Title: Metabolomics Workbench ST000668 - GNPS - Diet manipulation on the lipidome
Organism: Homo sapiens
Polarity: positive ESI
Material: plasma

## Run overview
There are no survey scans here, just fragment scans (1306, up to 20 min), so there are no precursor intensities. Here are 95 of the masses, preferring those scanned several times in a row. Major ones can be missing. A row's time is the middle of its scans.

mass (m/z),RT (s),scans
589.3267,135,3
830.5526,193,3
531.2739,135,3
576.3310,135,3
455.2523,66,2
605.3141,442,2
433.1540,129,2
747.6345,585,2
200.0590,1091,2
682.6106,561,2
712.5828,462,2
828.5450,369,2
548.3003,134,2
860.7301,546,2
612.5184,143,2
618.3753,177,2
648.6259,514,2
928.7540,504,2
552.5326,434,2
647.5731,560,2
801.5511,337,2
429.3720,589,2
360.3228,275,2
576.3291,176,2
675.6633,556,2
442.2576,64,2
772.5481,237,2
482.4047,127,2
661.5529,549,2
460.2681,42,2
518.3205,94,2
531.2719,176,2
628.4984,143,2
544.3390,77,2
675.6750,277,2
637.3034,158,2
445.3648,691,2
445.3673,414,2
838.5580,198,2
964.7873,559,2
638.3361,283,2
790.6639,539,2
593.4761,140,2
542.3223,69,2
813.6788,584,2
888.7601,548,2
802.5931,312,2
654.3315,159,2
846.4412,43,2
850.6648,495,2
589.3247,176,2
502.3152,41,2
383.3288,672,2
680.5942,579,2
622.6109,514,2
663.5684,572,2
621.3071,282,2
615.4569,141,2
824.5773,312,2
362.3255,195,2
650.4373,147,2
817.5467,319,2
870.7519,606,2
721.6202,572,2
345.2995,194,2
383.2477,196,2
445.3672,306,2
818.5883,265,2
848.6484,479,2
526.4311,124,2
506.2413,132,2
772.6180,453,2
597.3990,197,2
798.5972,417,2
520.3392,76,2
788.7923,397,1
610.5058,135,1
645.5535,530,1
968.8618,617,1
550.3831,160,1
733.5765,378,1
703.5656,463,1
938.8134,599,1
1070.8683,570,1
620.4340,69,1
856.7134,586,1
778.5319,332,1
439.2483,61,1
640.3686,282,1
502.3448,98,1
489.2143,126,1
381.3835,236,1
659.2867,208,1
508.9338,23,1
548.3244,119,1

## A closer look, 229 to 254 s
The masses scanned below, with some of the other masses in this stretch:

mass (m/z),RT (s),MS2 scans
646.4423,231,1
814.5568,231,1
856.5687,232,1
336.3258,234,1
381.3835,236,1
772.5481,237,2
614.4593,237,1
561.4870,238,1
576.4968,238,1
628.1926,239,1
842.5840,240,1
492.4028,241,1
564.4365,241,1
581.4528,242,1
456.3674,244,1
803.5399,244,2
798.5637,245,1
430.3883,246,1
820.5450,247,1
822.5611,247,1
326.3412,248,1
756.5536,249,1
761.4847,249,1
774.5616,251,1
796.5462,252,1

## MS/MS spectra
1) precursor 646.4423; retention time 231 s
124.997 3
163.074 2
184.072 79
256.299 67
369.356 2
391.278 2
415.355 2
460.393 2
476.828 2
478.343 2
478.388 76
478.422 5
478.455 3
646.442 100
[M+H]+ of PC 26:2, C34H64NO8P (rule-based lipid annotation).
Fragment ions:
- 646.442 C34H65NO8P+ (precursor)
- 478.422 C30H56NO3+
- 478.388 C29H52NO4+
- 256.299 C17H38N+
- 184.072 C5H15NO4P+

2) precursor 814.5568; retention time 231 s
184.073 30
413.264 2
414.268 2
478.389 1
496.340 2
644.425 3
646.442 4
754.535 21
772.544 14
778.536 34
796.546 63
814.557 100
Ion formula probably C44H81NO10P+. Confidence 0.83.
Fragment ions:
- 814.557 C44H81NO10P+ (precursor)
- 796.546 C44H79NO9P+ (loss of H2O)
- 778.536 C44H77NO8P+ (loss of 2 H2O)
- 772.544 C42H79NO9P+ (loss of C2H2O)
- 754.535 C42H77NO8P+ (loss of C2H4O2)
- 646.442 C34H65NO8P+
- 644.425 C34H63NO8P+
- 184.073 C5H15NO4P+

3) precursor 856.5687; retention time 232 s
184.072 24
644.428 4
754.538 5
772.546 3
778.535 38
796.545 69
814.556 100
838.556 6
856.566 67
Precursor loses C2H2O to 814.556, C2H4O2 to 796.545. No formula scored well. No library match.

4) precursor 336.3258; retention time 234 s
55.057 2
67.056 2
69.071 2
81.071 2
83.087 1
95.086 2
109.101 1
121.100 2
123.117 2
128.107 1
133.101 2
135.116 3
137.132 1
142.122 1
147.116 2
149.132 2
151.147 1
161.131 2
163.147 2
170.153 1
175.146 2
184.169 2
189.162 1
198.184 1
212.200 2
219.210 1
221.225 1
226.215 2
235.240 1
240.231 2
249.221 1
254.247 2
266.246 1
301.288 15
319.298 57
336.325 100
Ion formula probably C22H42NO+. Confidence 0.86.
Fragment ions:
- 336.325 C22H42NO+ (precursor)
- 319.298 C22H39O+ (loss of NH3)
- 301.288 C22H37+ (loss of H2O + NH3)
- 149.132 C11H17+
- 135.116 C10H15+
- 133.101 C10H13+

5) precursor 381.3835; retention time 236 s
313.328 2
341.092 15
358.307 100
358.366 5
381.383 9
Ion formula probably C24H49N2O+. This scan alone may not settle the call. Much of the strong signal is not assigned to this ion.

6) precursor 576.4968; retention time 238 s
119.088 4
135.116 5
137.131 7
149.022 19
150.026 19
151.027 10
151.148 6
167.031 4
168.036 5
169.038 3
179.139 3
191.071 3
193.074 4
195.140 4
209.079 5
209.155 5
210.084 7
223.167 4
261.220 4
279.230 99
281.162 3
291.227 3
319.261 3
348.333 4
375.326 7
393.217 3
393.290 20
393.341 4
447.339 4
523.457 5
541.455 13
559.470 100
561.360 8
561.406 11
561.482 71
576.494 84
C36H66NO4+; most likely C36H62O4 as [M+NH4]+. No structure assigned. This scan alone may not settle the call. Confidence 0.92.
Fragment ions:
- 576.494 C36H66NO4+ (precursor)
- 559.470 C36H63O4+ (loss of NH3)
- 375.326 C25H43O2+
- 279.230 C18H31O2+
- 209.079 C11H13O4+
- 151.148 C11H19+
- 151.027 C7H5NO3+•
- 137.131 C10H17+
- 135.116 C10H15+

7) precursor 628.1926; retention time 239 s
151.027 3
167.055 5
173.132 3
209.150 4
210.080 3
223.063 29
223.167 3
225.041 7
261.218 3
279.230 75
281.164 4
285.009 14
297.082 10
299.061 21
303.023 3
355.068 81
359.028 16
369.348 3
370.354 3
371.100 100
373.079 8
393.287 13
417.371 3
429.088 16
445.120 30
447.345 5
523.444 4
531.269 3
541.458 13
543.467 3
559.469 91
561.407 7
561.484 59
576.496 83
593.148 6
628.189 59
Reads as siloxane background ion. This scan alone may not settle the call. Confidence 0.93.

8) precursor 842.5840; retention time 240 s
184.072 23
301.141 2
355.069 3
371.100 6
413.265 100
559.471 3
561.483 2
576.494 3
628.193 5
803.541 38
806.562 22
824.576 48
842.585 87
Precursor loses H2O to 824.576, 2 H2O to 806.562. No formula scored well. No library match.

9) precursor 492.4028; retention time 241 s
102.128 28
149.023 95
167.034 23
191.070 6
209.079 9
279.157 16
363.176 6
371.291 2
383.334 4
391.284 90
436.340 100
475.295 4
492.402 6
Ion formula probably C30H54NO4+. This scan alone may not settle the call. Confidence 0.72.
Fragment ions:
- 492.402 C30H54NO4+ (precursor)
- 436.340 C26H46NO4+ (loss of C4H8)
- 391.284 C24H39O4+
- 279.157 C16H23O4+
- 191.070 C11H11O3+
- 167.034 C8H7O4+
- 149.023 C8H5O3+
- 102.128 C6H16N+

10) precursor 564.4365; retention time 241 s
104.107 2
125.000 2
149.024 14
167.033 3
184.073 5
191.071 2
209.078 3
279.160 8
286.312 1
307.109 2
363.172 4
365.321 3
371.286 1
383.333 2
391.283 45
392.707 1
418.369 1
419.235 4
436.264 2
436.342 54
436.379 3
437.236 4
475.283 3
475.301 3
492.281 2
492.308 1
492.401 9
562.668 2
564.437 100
Ion formula probably C30H63NO6P+. This scan alone may not settle the call.

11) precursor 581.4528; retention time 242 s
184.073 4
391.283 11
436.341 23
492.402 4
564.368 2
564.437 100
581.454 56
Appears at about the same time as scan 6, and together they fit one molecule, C36H62O4, as [M+NH4]+ there and [M+Na]+ here. So this ion is probably C36H62NaO4+.

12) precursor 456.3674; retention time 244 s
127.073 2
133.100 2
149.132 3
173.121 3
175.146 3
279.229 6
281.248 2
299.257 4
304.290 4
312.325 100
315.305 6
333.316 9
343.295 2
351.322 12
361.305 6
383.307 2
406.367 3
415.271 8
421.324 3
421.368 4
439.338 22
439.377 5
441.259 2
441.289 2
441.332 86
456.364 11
Ion formula C26H50NO5+; adduct and structure open. This scan alone may not settle the call.

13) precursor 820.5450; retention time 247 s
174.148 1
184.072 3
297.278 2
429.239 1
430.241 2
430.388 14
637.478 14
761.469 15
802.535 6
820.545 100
Likely the lipid PC 36:4;O (C44H80NO9P, [M+Na]+). Confidence 0.84.
Fragment ions:
- 820.545 C44H80NNaO9P+ (precursor)
- 802.535 C44H78NNaO8P+ (loss of H2O)
- 761.469 C41H71NaO9P+ (loss of C3H9N)
- 430.388 C25H52NO4+
- 297.278 C19H37O2+
- 174.148 C9H20NO2+

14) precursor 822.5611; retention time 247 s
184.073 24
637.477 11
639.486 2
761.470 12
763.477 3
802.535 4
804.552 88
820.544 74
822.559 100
Likely the lipid PC 38:6;O (C46H80NO9P, [M+H]+). This scan alone may not settle the call. Confidence 0.81.
Fragment ions:
- 822.559 C46H81NO9P+ (precursor)
- 804.552 C46H79NO8P+ (loss of H2O)
- 184.073 C5H15NO4P+

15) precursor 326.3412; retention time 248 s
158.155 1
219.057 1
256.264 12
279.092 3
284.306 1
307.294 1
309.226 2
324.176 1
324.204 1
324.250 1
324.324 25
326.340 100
C21H44NO+; most likely C21H43NO as [M+H]+. No structure assigned.

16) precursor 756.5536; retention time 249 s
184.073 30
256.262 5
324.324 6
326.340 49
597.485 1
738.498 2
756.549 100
phosphatidylcholine; PC 34:3; C42H78NO8P; [M+H]+.
Fragment ions:
- 756.549 C42H79NO8P+ (precursor)
- 326.340 C21H44NO+
- 324.324 C21H42NO+
- 256.262 C16H34NO+
- 184.073 C5H15NO4P+

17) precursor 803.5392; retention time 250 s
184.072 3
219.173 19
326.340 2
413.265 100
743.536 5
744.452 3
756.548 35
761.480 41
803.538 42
Ion formula probably C48H76NaO8+. Confidence 0.81.
Fragment ions:
- 803.538 C48H76NaO8+ (precursor)
- 413.265 C24H38NaO4+
- 219.173 C15H23O+

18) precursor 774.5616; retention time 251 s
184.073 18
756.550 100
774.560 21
Likely the lipid PC 34:2;O (C42H80NO9P, [M+H]+). Confidence 0.75.
Fragment ions:
- 774.560 C42H81NO9P+ (precursor)
- 756.550 C42H79NO8P+ (loss of H2O)
- 184.073 C5H15NO4P+

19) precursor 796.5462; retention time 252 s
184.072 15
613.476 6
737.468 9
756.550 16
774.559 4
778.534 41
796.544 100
Comes out with scan 18, and the two masses fit one molecule, C42H80NO9P, as [M+H]+ there and [M+Na]+ here. Going by this scan only: C44H79NO9P+; most likely C44H78NO9P as [M+H]+. No structure assigned. This scan alone may not settle the call. Confidence 0.70.
Fragment ions:
- 796.544 C44H79NO9P+ (precursor)
- 778.534 C44H77NO8P+ (loss of H2O)
- 184.072 C5H15NO4P+

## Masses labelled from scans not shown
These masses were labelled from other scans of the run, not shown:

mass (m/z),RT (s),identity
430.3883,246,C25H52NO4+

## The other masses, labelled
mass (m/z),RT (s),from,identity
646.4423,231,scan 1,"PC 26:2, C34H64NO8P [M+H]+"
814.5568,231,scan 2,tentatively C44H81NO10P+
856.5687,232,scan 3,not assigned
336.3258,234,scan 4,tentatively C22H42NO+
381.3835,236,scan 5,tentatively C24H49N2O+ (the spectrum may be mixed)
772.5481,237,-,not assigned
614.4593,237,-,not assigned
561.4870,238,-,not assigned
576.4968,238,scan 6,probably C36H62O4 [M+NH4]+
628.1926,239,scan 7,probably a siloxane background ion
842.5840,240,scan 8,not assigned
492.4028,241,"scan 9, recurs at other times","tentatively C30H54NO4+ (perhaps background, or a peak's tail)"
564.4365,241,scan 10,tentatively C30H63NO6P+
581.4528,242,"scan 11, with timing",probably [M+Na]+ of the molecule that gives 576.4968 (C36H62O4)
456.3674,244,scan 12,probably C26H50NO5+
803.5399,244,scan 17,tentatively C48H76NaO8+
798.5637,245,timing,probably [M+H]+ of the molecule that gives 820.5450 (likely PC 36:4;O)
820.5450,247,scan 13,"likely PC 36:4;O, C44H80NO9P [M+Na]+"
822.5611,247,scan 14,"likely PC 38:6;O, C46H80NO9P [M+H]+"
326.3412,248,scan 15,probably C21H43NO [M+H]+
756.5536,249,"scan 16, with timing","PC 34:3, C42H78NO8P [M+H]+, though it may just be [M+H-H2O]+ of the molecule that gives 774.5616 (likely PC 34:2;O)"
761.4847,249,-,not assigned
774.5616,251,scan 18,"likely PC 34:2;O, C42H80NO9P [M+H]+"
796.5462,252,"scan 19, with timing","probably C44H78NO9P [M+H]+, though it may just be [M+Na]+ of the molecule that gives 774.5616 (likely PC 34:2;O)"

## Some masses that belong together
- At 238 s, 2 masses probably come from one molecule, C36H62O4: 576.4968 [M+NH4]+ and 581.4528 [M+Na]+.
- At 247 s, 2 masses probably come from one molecule, likely PC 36:4;O (C44H80NO9P): 820.5450 [M+Na]+ and 798.5637 [M+H]+.